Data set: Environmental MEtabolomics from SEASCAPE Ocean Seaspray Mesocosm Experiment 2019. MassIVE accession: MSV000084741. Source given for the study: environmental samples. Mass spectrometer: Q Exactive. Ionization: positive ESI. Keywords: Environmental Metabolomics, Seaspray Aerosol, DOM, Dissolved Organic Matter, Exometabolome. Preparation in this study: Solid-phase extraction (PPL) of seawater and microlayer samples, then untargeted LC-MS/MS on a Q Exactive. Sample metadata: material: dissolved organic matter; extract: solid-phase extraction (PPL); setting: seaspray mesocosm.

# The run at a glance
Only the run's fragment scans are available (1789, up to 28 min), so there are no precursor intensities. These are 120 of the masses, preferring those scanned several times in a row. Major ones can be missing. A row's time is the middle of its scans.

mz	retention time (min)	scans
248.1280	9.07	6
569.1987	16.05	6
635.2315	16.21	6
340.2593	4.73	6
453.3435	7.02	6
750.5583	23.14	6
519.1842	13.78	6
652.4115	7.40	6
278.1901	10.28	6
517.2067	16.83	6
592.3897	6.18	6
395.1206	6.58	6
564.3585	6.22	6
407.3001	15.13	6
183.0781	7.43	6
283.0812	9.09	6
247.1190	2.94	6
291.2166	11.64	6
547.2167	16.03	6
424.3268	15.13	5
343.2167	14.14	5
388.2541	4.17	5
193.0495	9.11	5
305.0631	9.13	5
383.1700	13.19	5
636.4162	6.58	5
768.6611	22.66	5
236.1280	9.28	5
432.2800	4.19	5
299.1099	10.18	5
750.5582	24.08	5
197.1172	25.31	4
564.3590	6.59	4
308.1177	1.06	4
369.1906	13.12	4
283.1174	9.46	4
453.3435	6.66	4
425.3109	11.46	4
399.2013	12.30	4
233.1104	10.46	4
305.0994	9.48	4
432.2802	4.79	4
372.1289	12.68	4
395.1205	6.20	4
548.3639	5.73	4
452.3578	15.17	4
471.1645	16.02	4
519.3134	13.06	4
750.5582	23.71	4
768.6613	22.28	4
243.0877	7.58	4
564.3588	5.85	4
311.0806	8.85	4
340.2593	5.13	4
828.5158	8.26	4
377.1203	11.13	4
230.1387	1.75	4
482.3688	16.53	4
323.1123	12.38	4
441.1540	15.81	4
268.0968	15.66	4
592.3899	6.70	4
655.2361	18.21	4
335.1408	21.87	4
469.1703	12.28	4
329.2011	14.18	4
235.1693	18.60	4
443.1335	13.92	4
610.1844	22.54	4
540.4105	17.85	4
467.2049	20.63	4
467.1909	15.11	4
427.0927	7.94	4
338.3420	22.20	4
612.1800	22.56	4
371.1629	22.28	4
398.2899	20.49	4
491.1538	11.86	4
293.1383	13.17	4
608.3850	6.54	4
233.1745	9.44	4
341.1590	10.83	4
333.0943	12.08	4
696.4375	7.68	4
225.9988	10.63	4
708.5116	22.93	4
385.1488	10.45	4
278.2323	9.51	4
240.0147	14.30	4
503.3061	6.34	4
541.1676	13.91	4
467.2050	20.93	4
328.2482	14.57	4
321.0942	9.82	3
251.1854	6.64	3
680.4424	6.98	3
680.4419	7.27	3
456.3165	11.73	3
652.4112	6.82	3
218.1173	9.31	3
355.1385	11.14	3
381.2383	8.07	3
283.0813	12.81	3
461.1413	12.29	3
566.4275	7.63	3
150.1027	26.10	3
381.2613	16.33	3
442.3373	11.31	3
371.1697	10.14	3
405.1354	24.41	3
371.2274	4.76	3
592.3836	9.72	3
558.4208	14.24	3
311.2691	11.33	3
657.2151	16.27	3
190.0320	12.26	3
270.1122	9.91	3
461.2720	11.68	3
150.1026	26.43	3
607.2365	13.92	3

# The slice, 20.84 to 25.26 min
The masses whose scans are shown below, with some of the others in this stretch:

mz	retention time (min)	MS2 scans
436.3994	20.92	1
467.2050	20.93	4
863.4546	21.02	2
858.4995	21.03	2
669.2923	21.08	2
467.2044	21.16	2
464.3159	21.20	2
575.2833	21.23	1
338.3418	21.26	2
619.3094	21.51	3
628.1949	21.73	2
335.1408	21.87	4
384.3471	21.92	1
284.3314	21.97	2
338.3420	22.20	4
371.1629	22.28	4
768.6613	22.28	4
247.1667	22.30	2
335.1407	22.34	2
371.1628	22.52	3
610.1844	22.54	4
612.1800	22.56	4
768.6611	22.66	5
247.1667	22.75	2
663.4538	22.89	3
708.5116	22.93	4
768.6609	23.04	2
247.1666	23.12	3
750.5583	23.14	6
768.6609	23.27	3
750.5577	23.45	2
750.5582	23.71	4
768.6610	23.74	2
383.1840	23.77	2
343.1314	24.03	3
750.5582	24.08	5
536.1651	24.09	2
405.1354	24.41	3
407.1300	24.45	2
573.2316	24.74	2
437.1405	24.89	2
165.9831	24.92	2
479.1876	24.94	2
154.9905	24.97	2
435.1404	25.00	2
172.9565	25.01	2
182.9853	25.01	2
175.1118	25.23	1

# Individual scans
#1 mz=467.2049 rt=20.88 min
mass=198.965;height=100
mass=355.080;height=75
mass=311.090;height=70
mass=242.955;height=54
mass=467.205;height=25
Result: Candidate ion formulas, none certain: C19H35N2O9S+, score 0.28.

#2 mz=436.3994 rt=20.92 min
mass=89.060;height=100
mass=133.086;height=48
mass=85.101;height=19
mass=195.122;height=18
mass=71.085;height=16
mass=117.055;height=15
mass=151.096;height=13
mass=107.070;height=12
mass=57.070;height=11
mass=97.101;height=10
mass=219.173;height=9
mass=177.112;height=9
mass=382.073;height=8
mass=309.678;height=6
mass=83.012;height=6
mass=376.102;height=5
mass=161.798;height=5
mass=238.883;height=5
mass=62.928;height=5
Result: Likely formula C24H50O5 ([M+NH4]+, ion C24H54NO5+). Class: Organooxygen compounds.
Fragment ions: 57.070 = C4H9+; 71.085 = C5H11+; 83.012 = C4H3O2+; 85.101 = C6H13+; 97.101 = C7H13+; 107.070 = C4H11O3+; 117.055 = C5H9O3+; 151.096 = C6H15O4+; 195.122 = C8H19O5+; 219.173 = C15H23O+
Possible structures for C24H50O5 [M+NH4]+ (probability): 2-[2-[2-(2-hexadecoxyethoxy)ethoxy]ethoxy]ethanol, CCCCCCCCCCCCCCCCOCCOCCOCCOCCO: 0.53; none of these: 0.47

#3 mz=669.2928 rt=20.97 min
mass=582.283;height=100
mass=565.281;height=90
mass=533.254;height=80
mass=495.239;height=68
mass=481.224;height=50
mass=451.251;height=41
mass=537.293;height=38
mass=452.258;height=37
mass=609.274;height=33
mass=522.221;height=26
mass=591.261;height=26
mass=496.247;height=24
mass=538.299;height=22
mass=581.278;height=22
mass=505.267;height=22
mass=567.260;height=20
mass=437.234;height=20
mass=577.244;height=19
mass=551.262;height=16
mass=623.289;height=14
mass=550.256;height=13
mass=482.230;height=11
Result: Tentative composition C37H41N4O8+.
Fragment ions: 437.234 = C28H29N4O+; 451.251 = C31H33NO2+•; 452.258 = C31H34NO2+; 481.224 = C29H29N4O3+ (loss of C8H12O5); 496.247 = C32H34NO4+ (loss of C5H7N3O4); 565.281 = C34H37N4O4+ (loss of C3H4O4); 567.260 = C33H35N4O5+ (loss of C4H6O3); 577.244 = C34H33N4O5+ (loss of C3H8O3); 581.278 = C36H39NO6+•

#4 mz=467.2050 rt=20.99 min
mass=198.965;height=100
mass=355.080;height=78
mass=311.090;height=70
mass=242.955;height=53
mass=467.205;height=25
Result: Candidate ion formulas, none certain: C19H35N2O9S+, score 0.38.

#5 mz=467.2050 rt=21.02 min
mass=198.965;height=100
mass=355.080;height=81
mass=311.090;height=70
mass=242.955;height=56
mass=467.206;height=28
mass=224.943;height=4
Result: Candidate ion formulas, none certain: C19H35N2O9S+, score 0.10.

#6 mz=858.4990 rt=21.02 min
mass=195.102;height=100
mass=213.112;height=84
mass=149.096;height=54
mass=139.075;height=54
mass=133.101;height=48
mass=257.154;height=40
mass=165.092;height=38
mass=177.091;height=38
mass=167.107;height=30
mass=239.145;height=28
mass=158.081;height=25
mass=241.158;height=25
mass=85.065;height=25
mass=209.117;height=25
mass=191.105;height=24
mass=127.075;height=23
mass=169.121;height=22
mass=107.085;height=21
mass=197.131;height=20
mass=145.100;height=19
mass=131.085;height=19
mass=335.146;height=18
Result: Composition C47H72NO13+; not identified further.
Fragment ions: 85.065 = C5H9O+; 107.085 = C8H11+; 127.075 = C7H11O2+; 131.085 = C10H11+; 133.101 = C10H13+; 139.075 = C8H11O2+; 145.100 = C11H13+; 149.096 = C10H13O+; 158.081 = C7H12NO3+; 165.092 = C10H13O2+; 167.107 = C10H15O2+; 169.121 = C10H17O2+; 177.091 = C11H13O2+; 195.102 = C11H15O3+; 197.131 = C15H17+; 209.117 = C12H17O3+; 213.112 = C11H17O4+; 241.158 = C17H21O+; 257.154 = C17H21O2+

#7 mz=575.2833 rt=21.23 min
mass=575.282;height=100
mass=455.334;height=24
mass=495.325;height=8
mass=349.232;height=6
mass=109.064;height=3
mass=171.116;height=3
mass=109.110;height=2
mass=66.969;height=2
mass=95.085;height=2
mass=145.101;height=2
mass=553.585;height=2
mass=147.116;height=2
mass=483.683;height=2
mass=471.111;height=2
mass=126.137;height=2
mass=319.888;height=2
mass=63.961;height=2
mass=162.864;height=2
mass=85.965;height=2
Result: Losses from the precursor: SO3 to 495.325. Low-mass fragments fit 145.101 C11H13+.

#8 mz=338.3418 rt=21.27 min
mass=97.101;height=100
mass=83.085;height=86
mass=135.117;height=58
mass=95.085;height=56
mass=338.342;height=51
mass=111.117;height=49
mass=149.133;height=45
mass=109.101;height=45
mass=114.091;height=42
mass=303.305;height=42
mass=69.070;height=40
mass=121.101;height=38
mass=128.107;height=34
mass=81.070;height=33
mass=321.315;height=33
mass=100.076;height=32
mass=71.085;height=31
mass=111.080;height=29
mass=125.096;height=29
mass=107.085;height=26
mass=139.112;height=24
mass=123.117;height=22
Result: Likely formula C22H43NO ([M+H]+, ion C22H44NO+). Class: Fatty Acyls.
Fragment ions: 69.070 = C5H9+; 71.085 = C5H11+; 81.070 = C6H9+; 83.085 = C6H11+; 95.085 = C7H11+; 97.101 = C7H13+; 100.076 = C5H10NO+; 107.085 = C8H11+; 109.101 = C8H13+; 111.080 = C7H11O+; 111.117 = C8H15+; 114.091 = C6H12NO+; 121.101 = C9H13+; 123.117 = C9H15+; 125.096 = C8H13O+; 128.107 = C7H14NO+; 135.117 = C10H15+; 139.112 = C9H15O+ (loss of C13H29N); 149.133 = C11H17+; 321.315 = C22H41O+ (loss of NH3); 338.342 = C22H44NO+ (precursor)

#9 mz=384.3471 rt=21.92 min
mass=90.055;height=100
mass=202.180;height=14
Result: Likely formula C23H45NO3 ([M+H]+, ion C23H46NO3+). Class: Carboxylic acids and derivatives.
Fragment ions: 90.055 = C3H8NO2+; 202.180 = C11H24NO2+ (loss of C12H22O)

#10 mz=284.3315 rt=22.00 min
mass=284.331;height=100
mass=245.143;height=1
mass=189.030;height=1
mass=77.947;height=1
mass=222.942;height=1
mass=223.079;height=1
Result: Tentative composition C19H42N+.

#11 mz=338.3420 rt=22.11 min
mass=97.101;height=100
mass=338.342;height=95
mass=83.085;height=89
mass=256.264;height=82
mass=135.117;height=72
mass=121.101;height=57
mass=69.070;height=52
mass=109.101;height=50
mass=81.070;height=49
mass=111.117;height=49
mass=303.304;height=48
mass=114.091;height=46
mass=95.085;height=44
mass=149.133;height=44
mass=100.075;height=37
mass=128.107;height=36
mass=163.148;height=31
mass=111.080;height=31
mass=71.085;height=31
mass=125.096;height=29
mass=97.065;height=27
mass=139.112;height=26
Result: Likely formula C22H43NO ([M+H]+, ion C22H44NO+). Class: Fatty Acyls.
Fragment ions: 69.070 = C5H9+; 71.085 = C5H11+; 81.070 = C6H9+; 83.085 = C6H11+; 95.085 = C7H11+; 97.065 = C6H9O+; 97.101 = C7H13+; 100.075 = C5H10NO+; 109.101 = C8H13+; 111.080 = C7H11O+; 111.117 = C8H15+; 114.091 = C6H12NO+; 121.101 = C9H13+; 125.096 = C8H13O+; 128.107 = C7H14NO+; 135.117 = C10H15+; 139.112 = C9H15O+ (loss of C13H29N); 149.133 = C11H17+; 163.148 = C12H19+; 256.264 = C16H34NO+ (loss of C6H10); 303.304 = C22H39+ (loss of H2O + NH3); 338.342 = C22H44NO+ (precursor)

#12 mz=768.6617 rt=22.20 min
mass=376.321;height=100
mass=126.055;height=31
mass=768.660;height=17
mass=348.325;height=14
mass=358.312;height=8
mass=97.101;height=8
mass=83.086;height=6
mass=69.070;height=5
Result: Tentative composition C48H86N3O4+.
Fragment ions: 69.070 = C5H9+; 83.086 = C6H11+; 97.101 = C7H13+; 126.055 = C6H8NO2+; 348.325 = C23H42NO+; 376.321 = C24H42NO2+; 768.660 = C48H86N3O4+ (precursor)

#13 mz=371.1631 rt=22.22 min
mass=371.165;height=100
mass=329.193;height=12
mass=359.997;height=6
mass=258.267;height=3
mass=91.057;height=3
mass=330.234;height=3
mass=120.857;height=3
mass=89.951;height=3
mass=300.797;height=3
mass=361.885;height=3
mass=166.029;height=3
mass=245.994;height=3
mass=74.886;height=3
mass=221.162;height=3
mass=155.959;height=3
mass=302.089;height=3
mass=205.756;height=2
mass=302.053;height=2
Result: Reads as siloxane background ion. This scan alone may not settle the call.

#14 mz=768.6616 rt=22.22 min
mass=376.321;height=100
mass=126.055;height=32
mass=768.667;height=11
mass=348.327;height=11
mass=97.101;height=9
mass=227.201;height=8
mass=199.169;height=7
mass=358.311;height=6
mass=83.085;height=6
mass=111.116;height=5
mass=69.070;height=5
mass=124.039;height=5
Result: Low-mass fragments fit 126.055 C6H8NO2+, 111.116 C8H15+, 97.101 C7H13+, 83.085 C6H11+, 69.070 C5H9+.

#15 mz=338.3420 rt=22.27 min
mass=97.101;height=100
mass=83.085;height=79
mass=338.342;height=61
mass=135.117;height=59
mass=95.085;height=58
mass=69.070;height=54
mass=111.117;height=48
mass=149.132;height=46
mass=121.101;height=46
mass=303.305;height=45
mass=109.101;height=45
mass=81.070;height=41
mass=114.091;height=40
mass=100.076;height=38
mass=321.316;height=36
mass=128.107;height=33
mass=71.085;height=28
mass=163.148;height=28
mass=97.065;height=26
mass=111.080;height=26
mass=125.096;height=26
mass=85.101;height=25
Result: Likely formula C22H43NO ([M+H]+, ion C22H44NO+). Class: Fatty Acyls.
Fragment ions: 69.070 = C5H9+; 71.085 = C5H11+; 81.070 = C6H9+; 83.085 = C6H11+; 85.101 = C6H13+; 95.085 = C7H11+; 97.065 = C6H9O+; 97.101 = C7H13+; 100.076 = C5H10NO+; 109.101 = C8H13+; 111.080 = C7H11O+; 111.117 = C8H15+; 114.091 = C6H12NO+; 121.101 = C9H13+; 125.096 = C8H13O+; 128.107 = C7H14NO+; 135.117 = C10H15+; 149.132 = C11H17+; 163.148 = C12H19+; 338.342 = C22H44NO+ (precursor)

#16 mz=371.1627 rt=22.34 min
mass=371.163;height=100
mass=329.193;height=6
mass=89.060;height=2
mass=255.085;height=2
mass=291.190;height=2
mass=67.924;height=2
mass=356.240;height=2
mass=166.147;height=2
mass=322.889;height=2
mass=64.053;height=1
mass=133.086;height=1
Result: Reads as siloxane background ion. This scan alone may not settle the call.

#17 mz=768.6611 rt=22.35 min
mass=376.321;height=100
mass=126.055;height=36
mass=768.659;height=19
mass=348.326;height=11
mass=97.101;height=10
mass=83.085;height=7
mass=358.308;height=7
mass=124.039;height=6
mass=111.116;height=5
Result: Tentative composition C48H86N3O4+.
Fragment ions: 83.085 = C6H11+; 97.101 = C7H13+; 111.116 = C8H15+; 124.039 = C6H6NO2+; 126.055 = C6H8NO2+; 348.326 = C23H42NO+; 376.321 = C24H42NO2+; 768.659 = C48H86N3O4+ (precursor)

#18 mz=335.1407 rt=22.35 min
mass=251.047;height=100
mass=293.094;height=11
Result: Likely formula C18H23O4P ([M+H]+, ion C18H24O4P+). Class: Organic phosphoric acids and derivatives. This scan alone may not settle the call.
Fragment ions: 251.047 = C12H12O4P+ (loss of C6H12); 293.094 = C15H18O4P+ (loss of C3H6)
Possible structures for C18H23O4P [M+H]+ (probability): bis(2-propan-2-ylphenyl) hydrogen phosphate, CC(C)c1ccccc1OP(=O)(O)Oc1ccccc1C(C)C: 0.06; bis(4-propan-2-ylphenyl) hydrogen phosphate, CC(C)c1ccc(OP(=O)(O)Oc2ccc(C(C)C)cc2)cc1: 0.06; bis(3-propan-2-ylphenyl) hydrogen phosphate, CC(C)c1cccc(OP(=O)(O)Oc2cccc(C(C)C)c2)c1: 0.06; none of these: 0.82

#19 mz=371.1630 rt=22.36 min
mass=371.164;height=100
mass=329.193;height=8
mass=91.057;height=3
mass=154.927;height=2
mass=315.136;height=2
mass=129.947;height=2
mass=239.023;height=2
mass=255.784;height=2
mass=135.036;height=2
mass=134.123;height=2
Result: Reads as siloxane background ion. This scan alone may not settle the call.

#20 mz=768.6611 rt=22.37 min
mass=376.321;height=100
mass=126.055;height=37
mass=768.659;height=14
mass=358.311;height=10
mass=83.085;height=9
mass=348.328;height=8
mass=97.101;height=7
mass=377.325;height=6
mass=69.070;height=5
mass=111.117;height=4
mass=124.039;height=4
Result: Tentative composition C48H86N3O4+.
Fragment ions: 69.070 = C5H9+; 83.085 = C6H11+; 97.101 = C7H13+; 111.117 = C8H15+; 124.039 = C6H6NO2+; 126.055 = C6H8NO2+; 358.311 = C24H40NO+; 376.321 = C24H42NO2+; 768.659 = C48H86N3O4+ (precursor)

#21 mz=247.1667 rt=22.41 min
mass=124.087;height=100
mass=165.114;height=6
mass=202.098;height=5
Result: Tentative composition C12H19N6+.
Fragment ions: 124.087 = C6H10N3+ (loss of C6H9N3); 165.114 = C8H13N4+ (loss of C4H6N2)

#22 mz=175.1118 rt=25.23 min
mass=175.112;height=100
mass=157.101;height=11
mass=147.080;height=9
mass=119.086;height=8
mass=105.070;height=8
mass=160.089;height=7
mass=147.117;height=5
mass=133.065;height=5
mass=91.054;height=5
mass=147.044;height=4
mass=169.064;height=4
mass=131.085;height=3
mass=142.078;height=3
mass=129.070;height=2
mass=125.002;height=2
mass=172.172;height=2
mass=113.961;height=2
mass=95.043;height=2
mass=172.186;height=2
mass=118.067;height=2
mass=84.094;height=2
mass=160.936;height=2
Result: Composition C12H15O+; not identified further.
Fragment ions: 91.054 = C7H7+ (loss of C5H8O); 105.070 = C8H9+ (loss of C4H6O); 119.086 = C9H11+ (loss of C3H4O); 129.070 = C10H9+ (loss of C2H6O); 131.085 = C10H11+ (loss of C2H4O); 133.065 = C9H9O+ (loss of C3H6); 142.078 = C11H10+•; 147.080 = C10H11O+ (loss of C2H4); 147.117 = C11H15+ (loss of CO); 157.101 = C12H13+ (loss of H2O); 160.089 = C11H12O+•; 175.112 = C12H15O+ (precursor)

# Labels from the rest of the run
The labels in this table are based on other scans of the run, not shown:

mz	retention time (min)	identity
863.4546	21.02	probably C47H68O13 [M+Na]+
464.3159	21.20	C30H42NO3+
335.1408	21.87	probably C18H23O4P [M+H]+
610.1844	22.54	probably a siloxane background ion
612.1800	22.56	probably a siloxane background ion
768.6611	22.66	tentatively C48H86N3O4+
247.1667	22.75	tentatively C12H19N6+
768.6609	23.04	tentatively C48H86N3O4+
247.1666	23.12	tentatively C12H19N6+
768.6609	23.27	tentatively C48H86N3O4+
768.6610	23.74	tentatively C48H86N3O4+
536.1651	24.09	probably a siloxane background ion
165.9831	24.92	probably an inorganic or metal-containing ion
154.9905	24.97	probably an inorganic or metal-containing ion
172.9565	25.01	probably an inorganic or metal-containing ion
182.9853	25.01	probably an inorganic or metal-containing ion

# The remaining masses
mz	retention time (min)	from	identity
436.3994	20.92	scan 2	probably C24H50O5 [M+NH4]+
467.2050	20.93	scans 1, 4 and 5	unassigned
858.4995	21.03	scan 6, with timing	probably [M+NH4]+ of the molecule that gives 863.4546 (C47H68O13)
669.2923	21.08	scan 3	tentatively C37H41N4O8+
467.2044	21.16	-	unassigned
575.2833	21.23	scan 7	unassigned
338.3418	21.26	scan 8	probably C22H43NO [M+H]+
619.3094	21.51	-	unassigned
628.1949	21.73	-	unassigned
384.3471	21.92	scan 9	probably C23H45NO3 [M+H]+
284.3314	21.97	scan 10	tentatively C19H42N+
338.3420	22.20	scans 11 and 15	probably C22H43NO [M+H]+
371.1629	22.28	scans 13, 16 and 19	probably a siloxane background ion
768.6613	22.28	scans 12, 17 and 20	tentatively C48H86N3O4+
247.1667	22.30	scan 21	tentatively C12H19N6+
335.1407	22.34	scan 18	probably C18H23O4P [M+H]+
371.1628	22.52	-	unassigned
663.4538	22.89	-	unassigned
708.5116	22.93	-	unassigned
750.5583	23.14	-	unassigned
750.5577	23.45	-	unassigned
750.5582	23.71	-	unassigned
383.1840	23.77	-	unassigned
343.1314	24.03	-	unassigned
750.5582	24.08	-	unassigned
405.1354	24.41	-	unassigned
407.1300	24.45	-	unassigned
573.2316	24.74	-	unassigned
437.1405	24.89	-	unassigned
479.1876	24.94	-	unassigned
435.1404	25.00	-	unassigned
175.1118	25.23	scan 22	C12H15O+

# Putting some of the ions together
- At 21.02 min, 2 masses probably come from one molecule, C47H68O13: 863.4546 [M+Na]+ and 858.4995 [M+NH4]+.